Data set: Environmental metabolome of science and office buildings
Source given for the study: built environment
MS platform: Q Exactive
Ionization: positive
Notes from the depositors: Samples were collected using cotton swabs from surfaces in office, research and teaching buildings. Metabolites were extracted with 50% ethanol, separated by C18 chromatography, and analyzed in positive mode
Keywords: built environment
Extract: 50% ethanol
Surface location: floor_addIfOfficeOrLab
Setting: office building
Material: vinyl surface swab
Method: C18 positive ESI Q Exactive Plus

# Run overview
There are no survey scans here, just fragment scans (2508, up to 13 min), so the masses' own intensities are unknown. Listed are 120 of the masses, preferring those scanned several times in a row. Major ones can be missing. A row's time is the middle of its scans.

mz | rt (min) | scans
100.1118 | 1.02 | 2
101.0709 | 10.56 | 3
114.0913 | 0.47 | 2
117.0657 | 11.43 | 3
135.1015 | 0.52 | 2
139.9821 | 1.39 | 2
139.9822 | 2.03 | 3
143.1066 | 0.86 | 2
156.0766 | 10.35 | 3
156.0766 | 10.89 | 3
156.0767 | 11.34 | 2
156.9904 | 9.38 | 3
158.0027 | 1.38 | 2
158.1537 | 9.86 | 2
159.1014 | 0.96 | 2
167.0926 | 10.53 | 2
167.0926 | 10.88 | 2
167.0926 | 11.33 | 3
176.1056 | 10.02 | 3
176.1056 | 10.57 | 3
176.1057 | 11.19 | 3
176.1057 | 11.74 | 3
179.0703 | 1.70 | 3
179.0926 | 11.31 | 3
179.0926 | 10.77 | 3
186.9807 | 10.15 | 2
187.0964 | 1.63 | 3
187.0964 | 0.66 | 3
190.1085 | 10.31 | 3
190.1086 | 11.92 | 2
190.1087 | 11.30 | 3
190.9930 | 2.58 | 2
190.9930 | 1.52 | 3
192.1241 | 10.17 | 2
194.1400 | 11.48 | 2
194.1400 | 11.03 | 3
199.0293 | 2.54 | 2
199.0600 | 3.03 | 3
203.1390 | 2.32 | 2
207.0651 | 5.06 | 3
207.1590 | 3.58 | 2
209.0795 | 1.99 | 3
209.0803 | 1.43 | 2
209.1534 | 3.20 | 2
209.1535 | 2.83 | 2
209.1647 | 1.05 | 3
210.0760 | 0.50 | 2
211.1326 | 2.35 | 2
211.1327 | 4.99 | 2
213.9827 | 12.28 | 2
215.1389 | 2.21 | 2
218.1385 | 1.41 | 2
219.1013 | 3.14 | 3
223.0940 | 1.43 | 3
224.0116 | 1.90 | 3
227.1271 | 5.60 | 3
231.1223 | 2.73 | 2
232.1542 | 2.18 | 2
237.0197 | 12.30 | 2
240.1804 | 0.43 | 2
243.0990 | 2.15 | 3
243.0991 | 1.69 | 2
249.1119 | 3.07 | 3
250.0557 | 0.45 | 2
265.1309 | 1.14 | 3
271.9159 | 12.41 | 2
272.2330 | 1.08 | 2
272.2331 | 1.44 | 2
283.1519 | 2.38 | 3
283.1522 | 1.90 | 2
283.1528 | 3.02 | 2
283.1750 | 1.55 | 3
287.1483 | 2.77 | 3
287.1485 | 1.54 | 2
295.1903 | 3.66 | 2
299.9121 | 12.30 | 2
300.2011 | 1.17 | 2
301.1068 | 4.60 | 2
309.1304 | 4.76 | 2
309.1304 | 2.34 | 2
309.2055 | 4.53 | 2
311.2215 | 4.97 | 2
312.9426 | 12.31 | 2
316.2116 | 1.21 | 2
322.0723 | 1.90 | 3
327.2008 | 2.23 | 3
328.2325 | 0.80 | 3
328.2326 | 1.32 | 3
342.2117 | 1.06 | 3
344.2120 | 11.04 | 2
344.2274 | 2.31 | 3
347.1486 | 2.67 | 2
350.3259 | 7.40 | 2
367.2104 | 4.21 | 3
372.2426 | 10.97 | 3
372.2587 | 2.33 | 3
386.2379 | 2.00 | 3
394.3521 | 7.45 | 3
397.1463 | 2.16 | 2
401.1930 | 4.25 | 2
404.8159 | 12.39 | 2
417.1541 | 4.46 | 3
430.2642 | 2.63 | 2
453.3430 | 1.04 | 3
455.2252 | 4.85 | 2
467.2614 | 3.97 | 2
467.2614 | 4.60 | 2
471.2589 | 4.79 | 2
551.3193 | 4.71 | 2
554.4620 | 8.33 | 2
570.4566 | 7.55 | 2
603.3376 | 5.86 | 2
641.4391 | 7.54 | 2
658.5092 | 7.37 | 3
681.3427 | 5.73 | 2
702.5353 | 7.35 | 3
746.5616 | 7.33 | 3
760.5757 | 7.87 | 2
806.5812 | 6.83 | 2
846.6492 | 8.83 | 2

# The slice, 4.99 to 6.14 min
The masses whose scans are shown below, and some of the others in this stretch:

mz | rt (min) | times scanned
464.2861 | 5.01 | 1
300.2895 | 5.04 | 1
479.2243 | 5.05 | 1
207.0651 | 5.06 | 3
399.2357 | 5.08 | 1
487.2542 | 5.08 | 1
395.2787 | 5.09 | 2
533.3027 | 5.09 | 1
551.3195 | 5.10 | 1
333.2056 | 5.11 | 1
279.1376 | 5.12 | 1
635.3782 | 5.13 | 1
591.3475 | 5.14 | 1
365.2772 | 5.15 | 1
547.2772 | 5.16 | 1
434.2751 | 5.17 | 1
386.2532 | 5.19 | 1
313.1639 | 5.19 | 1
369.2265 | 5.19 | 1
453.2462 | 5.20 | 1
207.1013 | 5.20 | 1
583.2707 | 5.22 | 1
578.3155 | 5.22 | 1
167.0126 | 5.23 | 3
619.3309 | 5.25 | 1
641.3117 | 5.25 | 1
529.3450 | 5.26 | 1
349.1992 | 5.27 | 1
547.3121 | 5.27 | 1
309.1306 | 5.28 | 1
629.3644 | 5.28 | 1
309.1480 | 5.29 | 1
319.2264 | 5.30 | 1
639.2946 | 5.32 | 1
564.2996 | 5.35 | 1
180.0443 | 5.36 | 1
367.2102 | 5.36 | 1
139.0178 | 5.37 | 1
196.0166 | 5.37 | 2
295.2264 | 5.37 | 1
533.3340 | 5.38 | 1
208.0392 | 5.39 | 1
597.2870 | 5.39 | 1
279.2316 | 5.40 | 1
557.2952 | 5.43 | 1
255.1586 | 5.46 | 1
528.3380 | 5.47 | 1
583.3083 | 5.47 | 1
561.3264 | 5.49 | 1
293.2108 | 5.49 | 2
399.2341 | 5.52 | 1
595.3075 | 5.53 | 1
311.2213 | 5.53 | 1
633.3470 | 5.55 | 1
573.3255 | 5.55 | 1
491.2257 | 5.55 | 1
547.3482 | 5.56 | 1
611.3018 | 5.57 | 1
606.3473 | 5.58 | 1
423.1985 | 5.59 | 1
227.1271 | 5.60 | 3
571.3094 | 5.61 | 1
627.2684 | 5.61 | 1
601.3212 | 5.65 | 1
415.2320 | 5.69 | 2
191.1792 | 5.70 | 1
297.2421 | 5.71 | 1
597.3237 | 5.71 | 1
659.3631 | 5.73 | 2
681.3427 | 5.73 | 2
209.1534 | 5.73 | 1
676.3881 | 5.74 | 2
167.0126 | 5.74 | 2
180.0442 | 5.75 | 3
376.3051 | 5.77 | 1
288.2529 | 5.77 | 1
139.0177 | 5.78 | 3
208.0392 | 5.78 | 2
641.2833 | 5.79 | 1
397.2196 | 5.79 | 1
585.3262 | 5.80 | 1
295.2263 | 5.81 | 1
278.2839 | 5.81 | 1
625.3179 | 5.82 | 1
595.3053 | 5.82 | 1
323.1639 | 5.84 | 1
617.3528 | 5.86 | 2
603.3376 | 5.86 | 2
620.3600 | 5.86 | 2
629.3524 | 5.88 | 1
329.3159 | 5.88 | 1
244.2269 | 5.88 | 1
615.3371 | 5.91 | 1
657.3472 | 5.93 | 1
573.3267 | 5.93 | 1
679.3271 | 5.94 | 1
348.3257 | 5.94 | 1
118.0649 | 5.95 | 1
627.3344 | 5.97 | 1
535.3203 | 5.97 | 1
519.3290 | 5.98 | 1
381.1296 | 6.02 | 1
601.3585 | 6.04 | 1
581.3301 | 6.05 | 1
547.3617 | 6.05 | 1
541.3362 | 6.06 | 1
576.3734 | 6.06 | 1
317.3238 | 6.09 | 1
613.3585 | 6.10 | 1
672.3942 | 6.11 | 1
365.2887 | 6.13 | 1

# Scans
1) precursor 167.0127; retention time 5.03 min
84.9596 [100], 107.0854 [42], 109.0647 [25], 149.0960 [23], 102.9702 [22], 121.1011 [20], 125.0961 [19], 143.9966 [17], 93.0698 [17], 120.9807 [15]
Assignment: Reads as inorganic or metal-containing ion. A better scan would help confirm this.

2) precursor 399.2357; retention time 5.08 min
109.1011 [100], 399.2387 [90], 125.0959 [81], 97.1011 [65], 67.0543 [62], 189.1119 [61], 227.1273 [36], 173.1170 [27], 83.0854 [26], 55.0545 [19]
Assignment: C21H35O7+; most likely C21H34O7 as [M+H]+. No structure assigned.
Peaks:
55.0545 = C4H7+
67.0543 = C5H7+
83.0854 = C6H11+
97.1011 = C7H13+
109.1011 = C8H13+
125.0959 = C8H13O+
173.1170 = C9H17O3+
189.1119 = C9H17O4+
227.1273 = C12H19O4+ loss of C9H16O3
399.2387 = precursor

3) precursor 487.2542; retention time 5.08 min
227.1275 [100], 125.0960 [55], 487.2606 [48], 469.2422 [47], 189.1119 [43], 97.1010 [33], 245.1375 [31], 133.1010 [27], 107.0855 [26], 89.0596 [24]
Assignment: Tentative composition C24H39O10+.
Peaks:
89.0596 = C4H9O2+
97.1010 = C7H13+
107.0855 = C8H11+
125.0960 = C8H13O+
133.1010 = C10H13+
189.1119 = C9H17O4+
227.1275 = C12H19O4+
245.1375 = C12H21O5+
469.2422 = C24H37O9+ loss of H2O

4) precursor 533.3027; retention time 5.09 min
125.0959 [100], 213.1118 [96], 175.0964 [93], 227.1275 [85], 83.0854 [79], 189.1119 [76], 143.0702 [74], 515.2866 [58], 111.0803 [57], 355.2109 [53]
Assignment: By mass alone: 143.0702 C7H11O3+, 125.0959 C8H13O+, 111.0803 C7H11O+, 83.0854 C6H11+. No confident formula. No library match.

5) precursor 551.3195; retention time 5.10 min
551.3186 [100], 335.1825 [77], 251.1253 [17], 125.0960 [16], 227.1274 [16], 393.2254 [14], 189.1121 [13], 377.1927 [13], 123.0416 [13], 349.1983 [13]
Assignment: Tentative composition C28H48NaO9+. A better scan would help confirm this.
Peaks:
123.0416 = C5H8NaO2+
125.0960 = C8H13O+
189.1121 = C9H17O4+
227.1274 = C12H19O4+
251.1253 = C12H20NaO4+
335.1825 = C17H28NaO5+
349.1983 = C18H30NaO5+
377.1927 = C19H30NaO6+ loss of C9H18O3
551.3186 = precursor

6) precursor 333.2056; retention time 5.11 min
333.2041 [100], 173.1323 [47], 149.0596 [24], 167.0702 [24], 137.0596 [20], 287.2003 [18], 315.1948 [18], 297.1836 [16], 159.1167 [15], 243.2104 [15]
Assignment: Ion formula C20H29O4+; adduct and structure open.
Peaks:
137.0596 = C8H9O2+ loss of C12H20O2
149.0596 = C9H9O2+ loss of C11H20O2
159.1167 = C12H15+ loss of C8H14O4
167.0702 = C9H11O3+ loss of C11H18O
173.1323 = C13H17+ loss of C7H12O4
243.2104 = C18H27+ loss of C2H2O4
287.2003 = C19H27O2+ loss of CH2O2
315.1948 = C20H27O3+ loss of H2O
333.2041 = precursor

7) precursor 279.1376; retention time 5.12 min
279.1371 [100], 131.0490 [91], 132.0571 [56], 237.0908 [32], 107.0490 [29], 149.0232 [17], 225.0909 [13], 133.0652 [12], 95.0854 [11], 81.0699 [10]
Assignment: Tentative composition C19H19O2+.
Peaks:
81.0699 = C6H9+ loss of C13H10O2
95.0854 = C7H11+ loss of C12H8O2
107.0490 = C7H7O+ loss of C12H12O
131.0490 = C9H7O+ loss of C10H12O
132.0571 = C9H8O+•
133.0652 = C9H9O+ loss of C10H10O
225.0909 = C15H13O2+ loss of C4H6
237.0908 = C16H13O2+ loss of C3H6
279.1371 = precursor

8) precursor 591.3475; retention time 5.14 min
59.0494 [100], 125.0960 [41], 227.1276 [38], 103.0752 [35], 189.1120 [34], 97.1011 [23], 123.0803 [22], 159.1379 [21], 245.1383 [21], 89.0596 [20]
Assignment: Tentative composition C28H51N2O11+. Another ion of the same compound would help confirm this.
Peaks:
59.0494 = C3H7O+
89.0596 = C4H9O2+
97.1011 = C7H13+
103.0752 = C5H11O2+
123.0803 = C8H11O+
125.0960 = C8H13O+
159.1379 = C9H19O2+
189.1120 = C9H17O4+
227.1276 = C12H19O4+
245.1383 = C12H21O5+

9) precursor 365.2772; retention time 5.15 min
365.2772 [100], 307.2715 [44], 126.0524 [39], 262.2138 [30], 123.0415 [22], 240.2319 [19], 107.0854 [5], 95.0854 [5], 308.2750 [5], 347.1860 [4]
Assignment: [M+Na]+ of C19H38N2O3; probably Lauramidopropyl betaine, CCCCCCCCCCCC(=O)NCCC[N+](C)(C)CC(=O)[O-] or a near isomer.
Peaks:
95.0854 = C7H11+
107.0854 = C8H11+
123.0415 = C5H8NaO2+
126.0524 = C4H9NNaO2+
240.2319 = C15H30NO+ loss of C4H8NNaO2
262.2138 = C15H29NNaO+ loss of C4H9NO2
307.2715 = C17H36N2NaO+ loss of C2H2O2
365.2772 = precursor

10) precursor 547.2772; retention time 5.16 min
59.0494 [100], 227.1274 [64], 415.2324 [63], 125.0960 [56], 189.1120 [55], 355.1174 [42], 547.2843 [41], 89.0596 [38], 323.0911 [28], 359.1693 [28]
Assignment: By mass alone: 125.0960 C8H13O+, 89.0596 C4H9O2+, 59.0494 C3H7O+. Possible markers: 89.0596 (polyethylene glycol unit). Ranked ion formulas (unconfirmed): C25H44N2O9P+ 0.21; C30H40N2NaO6+ 0.11. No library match.

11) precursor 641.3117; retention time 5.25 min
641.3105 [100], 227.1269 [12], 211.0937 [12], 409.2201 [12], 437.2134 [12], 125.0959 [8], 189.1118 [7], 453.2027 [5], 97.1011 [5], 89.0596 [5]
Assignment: C30H50NaO13+; most likely C30H50O13 as [M+Na]+. No structure assigned. Another ion of the same compound would help confirm this.
Peaks:
89.0596 = C4H9O2+
97.1011 = C7H13+
125.0959 = C8H13O+
189.1118 = C9H17O4+
211.0937 = C9H16NaO4+
227.1269 = C12H19O4+
409.2201 = C20H34NaO7+
437.2134 = C21H34NaO8+
641.3105 = precursor

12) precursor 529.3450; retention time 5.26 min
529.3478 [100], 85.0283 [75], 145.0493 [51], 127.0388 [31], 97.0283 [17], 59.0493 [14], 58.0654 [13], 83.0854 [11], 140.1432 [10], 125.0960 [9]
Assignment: By mass alone: 145.0493 C6H9O4+, 140.1432 C9H18N+, 127.0388 C6H7O3+, 125.0960 C8H13O+, 97.0283 C5H5O2+, 85.0283 C4H5O2+, 83.0854 C6H11+, 59.0493 C3H7O+, 58.0654 C3H8N+. No confident formula. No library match.

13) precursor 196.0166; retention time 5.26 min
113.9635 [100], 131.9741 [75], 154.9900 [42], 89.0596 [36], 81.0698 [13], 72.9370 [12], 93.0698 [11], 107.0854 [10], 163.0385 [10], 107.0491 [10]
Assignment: Probably not a sample metabolite as such: iron adduct ion, FeC6H10N3O+.

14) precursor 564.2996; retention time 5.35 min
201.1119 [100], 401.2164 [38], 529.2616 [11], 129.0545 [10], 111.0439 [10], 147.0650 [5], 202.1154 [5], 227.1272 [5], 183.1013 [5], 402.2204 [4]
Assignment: Tentative composition C26H46NO12+. A better scan would help confirm this.
Ranked candidates for C26H42O12 [M+NH4]+:
O=C(O)CCCCC(=O)OCCCCOC(=O)CCCCC(=O)OCCCCOC(=O)CCCCC(=O)O (in silico), p=0.11
none of these, p=0.89
Peaks:
111.0439 = C6H7O2+
129.0545 = C6H9O3+
147.0650 = C6H11O4+
183.1013 = C10H15O3+
201.1119 = C10H17O4+
227.1272 = C12H19O4+
401.2164 = C20H33O8+ loss of C6H13NO4

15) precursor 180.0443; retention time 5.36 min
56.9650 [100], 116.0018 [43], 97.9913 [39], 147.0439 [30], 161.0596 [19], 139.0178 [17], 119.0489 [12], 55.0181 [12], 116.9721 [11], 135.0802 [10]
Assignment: By mass alone: 55.0181 C3H3O+. No confident formula. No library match.

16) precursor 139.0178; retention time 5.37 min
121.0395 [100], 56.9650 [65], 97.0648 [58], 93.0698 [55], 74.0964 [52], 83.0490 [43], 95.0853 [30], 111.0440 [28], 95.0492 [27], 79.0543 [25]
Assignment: No confident formula. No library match.

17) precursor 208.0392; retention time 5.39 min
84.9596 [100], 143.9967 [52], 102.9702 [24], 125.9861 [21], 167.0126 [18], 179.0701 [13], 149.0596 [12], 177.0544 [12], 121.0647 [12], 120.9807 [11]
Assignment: Probably not a sample metabolite as such: calcium adduct ion, CaC7H10N3O2+. A better scan would help confirm this.

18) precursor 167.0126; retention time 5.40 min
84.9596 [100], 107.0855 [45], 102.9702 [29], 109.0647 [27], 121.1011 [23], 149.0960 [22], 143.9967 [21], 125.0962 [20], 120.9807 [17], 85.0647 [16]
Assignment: Probably not a sample metabolite as such: calcium adduct ion, CaC5H7N2O2+.

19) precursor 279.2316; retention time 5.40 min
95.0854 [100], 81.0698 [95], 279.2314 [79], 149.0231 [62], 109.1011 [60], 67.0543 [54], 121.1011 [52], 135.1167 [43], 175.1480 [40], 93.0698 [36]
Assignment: Tentatively the lipid FA 18:2;O (C18H32O3, [M+H-H2O]+).
Peaks:
67.0543 = C5H7+
81.0698 = C6H9+ loss of C12H22O2
93.0698 = C7H9+ loss of C11H22O2
95.0854 = C7H11+ loss of C11H20O2
109.1011 = C8H13+ loss of C10H18O2
121.1011 = C9H13+ loss of C9H18O2
135.1167 = C10H15+ loss of C8H16O2
175.1480 = C13H19+ loss of C5H12O2
279.2314 = precursor

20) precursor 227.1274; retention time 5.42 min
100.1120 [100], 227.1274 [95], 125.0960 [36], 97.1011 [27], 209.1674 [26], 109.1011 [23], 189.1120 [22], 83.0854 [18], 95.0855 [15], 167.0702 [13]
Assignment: C12H19O4+; most likely C12H18O4 as [M+H]+. No structure assigned. A better scan would help confirm this.
Peaks:
83.0854 = C6H11+ loss of C6H8O4
95.0855 = C7H11+ loss of C5H8O4
97.1011 = C7H13+ loss of C5H6O4
109.1011 = C8H13+ loss of C4H6O4
125.0960 = C8H13O+ loss of C4H6O3
167.0702 = C9H11O3+ loss of C3H8O
189.1120 = C9H17O4+ loss of C3H2
227.1274 = precursor

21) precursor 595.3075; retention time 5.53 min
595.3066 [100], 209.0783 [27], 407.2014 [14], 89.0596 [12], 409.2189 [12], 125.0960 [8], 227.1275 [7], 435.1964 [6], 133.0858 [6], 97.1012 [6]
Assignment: By mass alone: 133.0858 C6H13O3+, 125.0960 C8H13O+, 97.1012 C7H13+, 89.0596 C4H9O2+. Possible markers: 133.0858 (polyethylene glycol unit), 89.0596 (polyethylene glycol unit). No confident formula. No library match.

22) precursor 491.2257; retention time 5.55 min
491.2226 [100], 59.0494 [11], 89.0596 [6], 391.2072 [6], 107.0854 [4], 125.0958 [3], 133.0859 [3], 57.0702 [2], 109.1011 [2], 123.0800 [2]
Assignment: Tentative composition C24H36NaO9+. Another ion of the same compound would help confirm this.
Peaks:
57.0702 = C4H9+
59.0494 = C3H7O+
89.0596 = C4H9O2+
107.0854 = C8H11+
109.1011 = C8H13+
123.0800 = C8H11O+
125.0958 = C8H13O+
133.0859 = C6H13O3+
491.2226 = precursor

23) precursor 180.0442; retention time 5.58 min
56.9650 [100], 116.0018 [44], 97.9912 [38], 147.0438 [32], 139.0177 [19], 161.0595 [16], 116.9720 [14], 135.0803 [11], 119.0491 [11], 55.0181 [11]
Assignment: By mass alone: 55.0181 C3H3O+. No confident formula. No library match.

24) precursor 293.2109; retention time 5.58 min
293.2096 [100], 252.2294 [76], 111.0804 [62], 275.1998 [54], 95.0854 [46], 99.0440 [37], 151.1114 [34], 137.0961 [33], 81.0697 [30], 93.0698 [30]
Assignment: Ion formula C18H29O3+; adduct and structure open.
Peaks:
81.0697 = C6H9+
93.0698 = C7H9+
95.0854 = C7H11+ loss of C11H18O3
99.0440 = C5H7O2+ loss of C13H22O
111.0804 = C7H11O+ loss of C11H18O2
137.0961 = C9H13O+ loss of C9H16O2
151.1114 = C10H15O+ loss of C8H14O2
275.1998 = C18H27O2+ loss of H2O
293.2096 = precursor

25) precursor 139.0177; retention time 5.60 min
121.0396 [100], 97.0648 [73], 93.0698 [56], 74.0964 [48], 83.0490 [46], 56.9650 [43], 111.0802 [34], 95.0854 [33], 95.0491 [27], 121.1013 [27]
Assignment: No confident formula. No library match.

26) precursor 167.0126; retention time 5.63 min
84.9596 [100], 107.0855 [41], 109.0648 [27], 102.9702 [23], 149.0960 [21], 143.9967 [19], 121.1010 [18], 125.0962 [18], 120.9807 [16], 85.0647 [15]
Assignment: Probably not a sample metabolite as such: calcium adduct ion, CaC5H7N2O2+. A better scan would help confirm this.

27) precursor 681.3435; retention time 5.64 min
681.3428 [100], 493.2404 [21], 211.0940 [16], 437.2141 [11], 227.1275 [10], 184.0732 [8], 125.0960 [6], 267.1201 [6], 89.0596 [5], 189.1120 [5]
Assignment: By mass alone: 125.0960 C8H13O+, 89.0596 C4H9O2+. Possible markers: 89.0596 (polyethylene glycol unit). Ranked ion formulas (unconfirmed): C37H54NaO8S+ 0.08. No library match.

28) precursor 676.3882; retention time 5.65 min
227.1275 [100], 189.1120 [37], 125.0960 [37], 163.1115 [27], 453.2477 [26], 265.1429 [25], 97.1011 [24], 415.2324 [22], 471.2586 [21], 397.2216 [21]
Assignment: By mass alone: 163.1115 C11H15O+, 125.0960 C8H13O+, 97.1011 C7H13+. Ranked ion formulas (unconfirmed): C33H58NO13+ 0.19. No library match.

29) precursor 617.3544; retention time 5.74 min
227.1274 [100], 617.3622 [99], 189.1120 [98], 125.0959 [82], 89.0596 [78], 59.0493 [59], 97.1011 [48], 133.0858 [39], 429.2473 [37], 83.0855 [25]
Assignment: Ranked ion formulas (unconfirmed): C31H53O12+ 0.53; C32H49N4O8+ 0.18. The first would be C31H52O12 as [M+H]+. Assuming C31H53O12+: fragment formulas: 429.2473 C22H37O8+, 227.1274 C12H19O4+, 189.1120 C9H17O4+, 133.0858 C6H13O3+, 125.0959 C8H13O+, 97.1011 C7H13+, 89.0596 C4H9O2+, 83.0855 C6H11+, 59.0493 C3H7O+. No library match.

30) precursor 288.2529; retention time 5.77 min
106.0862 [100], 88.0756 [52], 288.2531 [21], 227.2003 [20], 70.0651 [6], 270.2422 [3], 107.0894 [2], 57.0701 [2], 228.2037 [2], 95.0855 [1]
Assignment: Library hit: Lauryl diethanolamide; C16H33NO3; [M+H]+; CCCCCCCCCCCC(=O)N(CCO)CCO. Chain isomers are possible.
Peaks:
57.0701 = C4H9+
70.0651 = C4H8N+
88.0756 = C4H10NO+
95.0855 = C7H11+
106.0862 = C4H12NO2+ loss of C12H22O
227.2003 = C14H27O2+ loss of C2H7NO
270.2422 = C16H32NO2+ loss of H2O
288.2531 = precursor

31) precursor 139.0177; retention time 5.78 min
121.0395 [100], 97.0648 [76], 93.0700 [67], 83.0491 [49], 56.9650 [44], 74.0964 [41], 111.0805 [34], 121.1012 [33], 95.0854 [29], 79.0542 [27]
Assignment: No confident formula. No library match.

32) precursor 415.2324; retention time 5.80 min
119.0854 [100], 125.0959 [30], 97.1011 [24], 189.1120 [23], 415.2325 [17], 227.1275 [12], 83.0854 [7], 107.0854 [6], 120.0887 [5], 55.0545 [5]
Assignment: Ion formula C21H35O8+; adduct and structure open. A better scan would help confirm this.
Peaks:
55.0545 = C4H7+
83.0854 = C6H11+
97.1011 = C7H13+
107.0854 = C8H11+
119.0854 = C9H11+
125.0959 = C8H13O+
189.1120 = C9H17O4+
227.1275 = C12H19O4+ loss of C9H16O4
415.2325 = precursor

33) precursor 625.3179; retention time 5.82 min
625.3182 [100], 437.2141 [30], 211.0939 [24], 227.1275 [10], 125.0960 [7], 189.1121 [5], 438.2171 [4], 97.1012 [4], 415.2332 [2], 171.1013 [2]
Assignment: Tentative composition C30H50NaO12+.
Peaks:
97.1012 = C7H13+
125.0960 = C8H13O+
171.1013 = C9H15O3+
189.1121 = C9H17O4+
211.0939 = C9H16NaO4+
227.1275 = C12H19O4+
415.2332 = C21H35O8+
437.2141 = C21H34NaO8+ loss of C9H16O4
625.3182 = precursor

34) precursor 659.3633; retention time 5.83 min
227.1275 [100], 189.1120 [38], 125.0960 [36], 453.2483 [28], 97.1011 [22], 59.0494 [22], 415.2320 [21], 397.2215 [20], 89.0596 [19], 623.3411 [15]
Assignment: Mass differences fit 2 H2O to 623.3411. Ranked ion formulas (unconfirmed): C33H55O13+ 0.81. The first would be C33H54O13 as [M+H]+. Assuming C33H55O13+: fragment formulas: 623.3411 C33H51O11+, 453.2483 C24H37O8+, 415.2320 C21H35O8+, 397.2215 C21H33O7+, 227.1275 C12H19O4+, 189.1120 C9H17O4+, 125.0960 C8H13O+, 97.1011 C7H13+, 89.0596 C4H9O2+, 59.0494 C3H7O+. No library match.

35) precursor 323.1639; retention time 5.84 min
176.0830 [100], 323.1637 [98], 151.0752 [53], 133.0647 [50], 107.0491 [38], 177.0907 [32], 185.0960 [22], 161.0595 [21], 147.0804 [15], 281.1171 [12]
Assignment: Tentative composition C21H23O3+. Another ion of the same compound would help confirm this.
Peaks:
107.0491 = C7H7O+
133.0647 = C9H9O+ loss of C12H14O2
147.0804 = C10H11O+ loss of C11H12O2
151.0752 = C9H11O2+ loss of C12H12O
161.0595 = C10H9O2+ loss of C11H14O
176.0830 = C11H12O2+•
177.0907 = C11H13O2+ loss of C10H10O
185.0960 = C13H13O+ loss of C8H10O2
281.1171 = C18H17O3+ loss of C3H6
323.1637 = precursor

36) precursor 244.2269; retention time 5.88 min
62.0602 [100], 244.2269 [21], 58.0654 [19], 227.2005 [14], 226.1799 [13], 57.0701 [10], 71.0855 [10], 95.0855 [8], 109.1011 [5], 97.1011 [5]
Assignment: [M+H]+ of NAE 12:0, C14H29NO2 (rule-based lipid annotation). The spectrum gives chain length, not branching or attachment site.
Peaks:
57.0701 = C4H9+ loss of C10H21NO2
58.0654 = C3H8N+ loss of C11H22O2
62.0602 = C2H8NO+ loss of C12H22O
71.0855 = C5H11+ loss of C9H19NO2
95.0855 = C7H11+
97.1011 = C7H13+ loss of C7H17NO2
109.1011 = C8H13+
227.2005 = C14H27O2+ loss of NH3
244.2269 = precursor

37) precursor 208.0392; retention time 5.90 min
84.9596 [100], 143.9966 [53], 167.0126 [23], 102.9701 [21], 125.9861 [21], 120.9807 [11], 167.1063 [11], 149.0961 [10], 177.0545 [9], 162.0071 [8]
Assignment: Probably not a sample metabolite as such: calcium adduct ion, CaC7H10N3O2+. A better scan would help confirm this.

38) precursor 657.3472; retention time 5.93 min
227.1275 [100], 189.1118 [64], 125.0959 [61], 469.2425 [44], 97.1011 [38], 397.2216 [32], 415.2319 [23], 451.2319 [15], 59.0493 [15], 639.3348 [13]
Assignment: Ion formula C33H53O13+; adduct and structure open.
Peaks:
59.0493 = C3H7O+
97.1011 = C7H13+
125.0959 = C8H13O+
189.1118 = C9H17O4+
227.1275 = C12H19O4+
397.2216 = C21H33O7+
415.2319 = C21H35O8+
451.2319 = C24H35O8+
469.2425 = C24H37O9+ loss of C9H16O4
639.3348 = C33H51O12+ loss of H2O

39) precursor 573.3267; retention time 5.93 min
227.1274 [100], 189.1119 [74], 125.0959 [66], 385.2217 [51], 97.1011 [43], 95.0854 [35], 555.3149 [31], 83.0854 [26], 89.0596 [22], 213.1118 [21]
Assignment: Formula only (level 4): ion C29H49O11+; adduct uncertain.
Peaks:
83.0854 = C6H11+
89.0596 = C4H9O2+
95.0854 = C7H11+
97.1011 = C7H13+
125.0959 = C8H13O+
189.1119 = C9H17O4+
213.1118 = C11H17O4+
227.1274 = C12H19O4+
385.2217 = C20H33O7+ loss of C9H16O4
555.3149 = C29H47O10+ loss of H2O

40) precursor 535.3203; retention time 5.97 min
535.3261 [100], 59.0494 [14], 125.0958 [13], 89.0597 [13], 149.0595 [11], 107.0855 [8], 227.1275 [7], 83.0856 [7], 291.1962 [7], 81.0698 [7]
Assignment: By mass alone: 125.0958 C8H13O+, 107.0855 C8H11+, 89.0597 C4H9O2+, 83.0856 C6H11+, 81.0698 C6H9+, 59.0494 C3H7O+. Possible markers: 89.0597 (polyethylene glycol unit). No confident formula. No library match.

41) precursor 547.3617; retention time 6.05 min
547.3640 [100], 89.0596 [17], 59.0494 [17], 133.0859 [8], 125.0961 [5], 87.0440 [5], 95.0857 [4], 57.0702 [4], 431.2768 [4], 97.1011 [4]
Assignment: Ranked ion formulas (unconfirmed): C32H51O7+ 0.80. Assuming C32H51O7+: fragments: 125.0961 C8H13O+, 97.1011 C7H13+, 95.0857 C7H11+, 87.0440 C4H7O2+, 59.0494 C3H7O+, 57.0702 C4H9+. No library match.

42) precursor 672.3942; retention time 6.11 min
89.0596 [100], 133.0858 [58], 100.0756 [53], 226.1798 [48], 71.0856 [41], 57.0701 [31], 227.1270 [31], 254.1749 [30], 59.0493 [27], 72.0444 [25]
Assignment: Tentative composition C34H58NO12+.
Peaks:
57.0701 = C4H9+
59.0493 = C3H7O+
71.0856 = C5H11+
72.0444 = C3H6NO+
89.0596 = C4H9O2+
100.0756 = C5H10NO+
133.0858 = C6H13O3+
226.1798 = C13H24NO2+
227.1270 = C12H19O4+
254.1749 = C14H24NO3+

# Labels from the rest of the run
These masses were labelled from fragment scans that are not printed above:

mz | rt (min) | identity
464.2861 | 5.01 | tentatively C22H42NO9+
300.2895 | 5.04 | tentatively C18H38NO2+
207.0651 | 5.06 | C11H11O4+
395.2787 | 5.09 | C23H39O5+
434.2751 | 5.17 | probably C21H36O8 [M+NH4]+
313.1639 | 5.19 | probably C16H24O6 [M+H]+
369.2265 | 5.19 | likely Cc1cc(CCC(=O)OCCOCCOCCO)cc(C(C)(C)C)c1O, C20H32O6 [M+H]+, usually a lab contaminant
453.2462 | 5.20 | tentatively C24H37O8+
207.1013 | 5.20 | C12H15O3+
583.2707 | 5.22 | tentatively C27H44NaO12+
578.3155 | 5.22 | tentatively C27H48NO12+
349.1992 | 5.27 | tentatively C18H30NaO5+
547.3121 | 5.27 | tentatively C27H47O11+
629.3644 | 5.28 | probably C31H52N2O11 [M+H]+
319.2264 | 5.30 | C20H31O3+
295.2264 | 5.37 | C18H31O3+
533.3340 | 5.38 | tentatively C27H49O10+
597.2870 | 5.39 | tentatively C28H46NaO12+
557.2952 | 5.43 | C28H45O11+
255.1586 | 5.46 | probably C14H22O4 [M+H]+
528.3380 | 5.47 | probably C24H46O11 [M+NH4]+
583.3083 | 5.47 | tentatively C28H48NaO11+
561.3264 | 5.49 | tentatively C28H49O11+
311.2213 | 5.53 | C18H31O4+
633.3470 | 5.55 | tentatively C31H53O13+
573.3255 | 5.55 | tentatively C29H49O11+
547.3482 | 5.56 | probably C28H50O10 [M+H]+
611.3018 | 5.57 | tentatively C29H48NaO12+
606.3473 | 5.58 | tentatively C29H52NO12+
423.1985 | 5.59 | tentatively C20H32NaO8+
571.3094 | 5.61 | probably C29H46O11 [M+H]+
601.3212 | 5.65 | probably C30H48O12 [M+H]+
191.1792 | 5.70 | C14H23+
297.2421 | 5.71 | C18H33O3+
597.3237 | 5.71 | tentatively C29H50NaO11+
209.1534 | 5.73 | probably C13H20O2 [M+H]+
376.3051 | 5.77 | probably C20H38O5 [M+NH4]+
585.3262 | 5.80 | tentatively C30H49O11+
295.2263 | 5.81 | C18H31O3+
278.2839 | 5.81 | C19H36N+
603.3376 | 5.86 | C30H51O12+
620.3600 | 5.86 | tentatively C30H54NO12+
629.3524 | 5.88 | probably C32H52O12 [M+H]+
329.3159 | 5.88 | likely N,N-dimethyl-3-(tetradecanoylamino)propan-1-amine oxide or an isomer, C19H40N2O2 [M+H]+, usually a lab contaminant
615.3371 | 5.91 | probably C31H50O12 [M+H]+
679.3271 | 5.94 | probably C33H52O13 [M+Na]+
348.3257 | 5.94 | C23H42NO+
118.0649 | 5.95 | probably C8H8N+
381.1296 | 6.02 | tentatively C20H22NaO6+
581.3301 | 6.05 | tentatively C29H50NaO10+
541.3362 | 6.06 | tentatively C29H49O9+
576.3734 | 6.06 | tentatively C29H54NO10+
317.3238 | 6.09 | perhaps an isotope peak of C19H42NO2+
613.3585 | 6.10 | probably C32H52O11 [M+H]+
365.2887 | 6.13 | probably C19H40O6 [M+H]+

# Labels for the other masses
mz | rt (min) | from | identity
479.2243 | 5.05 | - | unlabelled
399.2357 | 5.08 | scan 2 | probably C21H34O7 [M+H]+
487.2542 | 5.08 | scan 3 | tentatively C24H39O10+
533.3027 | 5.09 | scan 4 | unlabelled
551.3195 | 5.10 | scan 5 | tentatively C28H48NaO9+
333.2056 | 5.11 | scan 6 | C20H29O4+
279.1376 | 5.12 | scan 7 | tentatively C19H19O2+
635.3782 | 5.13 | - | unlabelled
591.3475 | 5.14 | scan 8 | tentatively C28H51N2O11+
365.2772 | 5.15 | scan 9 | likely Lauramidopropyl betaine or an isomer, C19H38N2O3 [M+Na]+, usually a lab contaminant
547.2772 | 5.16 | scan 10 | unlabelled
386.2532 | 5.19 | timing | probably [M+NH4]+ of the molecule that gives 369.2265 (likely Cc1cc(CCC(=O)OCCOCCOCCO)cc(C(C)(C)C)c1O), usually a lab contaminant
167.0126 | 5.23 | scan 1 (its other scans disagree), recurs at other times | probably an inorganic or metal-containing ion (perhaps background, or a peak's tail)
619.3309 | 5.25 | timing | probably [M+H]+ of the molecule that gives 641.3117 (C30H50O13)
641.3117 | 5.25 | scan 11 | probably C30H50O13 [M+Na]+
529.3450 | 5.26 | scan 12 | unlabelled
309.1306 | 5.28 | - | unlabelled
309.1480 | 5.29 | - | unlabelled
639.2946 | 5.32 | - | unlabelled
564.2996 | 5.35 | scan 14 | tentatively C26H46NO12+
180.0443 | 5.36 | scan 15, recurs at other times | unlabelled (perhaps background, or a peak's tail)
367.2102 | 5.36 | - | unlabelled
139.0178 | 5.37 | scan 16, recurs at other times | unlabelled (perhaps background, or a peak's tail)
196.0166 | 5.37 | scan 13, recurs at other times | probably an iron adduct ion (perhaps background, or a peak's tail)
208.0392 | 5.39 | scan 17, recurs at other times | probably a calcium adduct ion (perhaps background, or a peak's tail)
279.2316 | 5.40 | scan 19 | tentatively FA 18:2;O, C18H32O3 [M+H-H2O]+
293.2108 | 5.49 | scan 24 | C18H29O3+
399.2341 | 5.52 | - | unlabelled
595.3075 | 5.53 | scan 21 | unlabelled
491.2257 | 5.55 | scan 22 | tentatively C24H36NaO9+
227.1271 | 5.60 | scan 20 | probably C12H18O4 [M+H]+
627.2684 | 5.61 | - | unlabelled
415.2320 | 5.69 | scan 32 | probably C21H35O8+
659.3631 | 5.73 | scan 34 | unlabelled
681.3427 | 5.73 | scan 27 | unlabelled
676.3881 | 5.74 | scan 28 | unlabelled
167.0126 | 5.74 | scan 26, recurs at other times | probably a calcium adduct ion (perhaps background, or a peak's tail)
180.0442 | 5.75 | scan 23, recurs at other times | unlabelled (perhaps background, or a peak's tail)
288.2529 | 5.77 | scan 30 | putatively Lauryl diethanolamide or an isomer, C16H33NO3 [M+H]+, usually a lab contaminant
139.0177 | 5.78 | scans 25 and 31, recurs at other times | unlabelled (perhaps background, or a peak's tail)
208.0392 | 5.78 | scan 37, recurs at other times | probably a calcium adduct ion (perhaps background, or a peak's tail)
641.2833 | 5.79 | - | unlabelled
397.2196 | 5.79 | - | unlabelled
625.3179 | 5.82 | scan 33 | tentatively C30H50NaO12+
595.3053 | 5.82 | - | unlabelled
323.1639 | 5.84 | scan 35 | tentatively C21H23O3+
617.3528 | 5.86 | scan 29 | unlabelled
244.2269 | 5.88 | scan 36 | NAE 12:0, C14H29NO2 [M+H]+
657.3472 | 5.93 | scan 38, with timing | probably [M+H]+ of the molecule that gives 679.3271 (C33H52O13)
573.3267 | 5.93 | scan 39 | C29H49O11+
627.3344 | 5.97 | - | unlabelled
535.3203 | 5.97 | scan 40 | unlabelled
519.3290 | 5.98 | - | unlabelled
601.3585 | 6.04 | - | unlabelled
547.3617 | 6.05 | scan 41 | unlabelled
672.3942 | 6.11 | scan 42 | tentatively C34H58NO12+

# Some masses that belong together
- At 5.19 min, 2 masses probably come from one molecule, likely Cc1cc(CCC(=O)OCCOCCOCCO)cc(C(C)(C)C)c1O (C20H32O6), usually a lab contaminant: 369.2265 [M+H]+ and 386.2532 [M+NH4]+.
- At 5.25 min, 2 masses probably come from one molecule, C30H50O13: 641.3117 [M+Na]+ and 619.3309 [M+H]+.
- At 5.94 min, 2 masses probably come from one molecule, C33H52O13: 679.3271 [M+Na]+ and 657.3472 [M+H]+.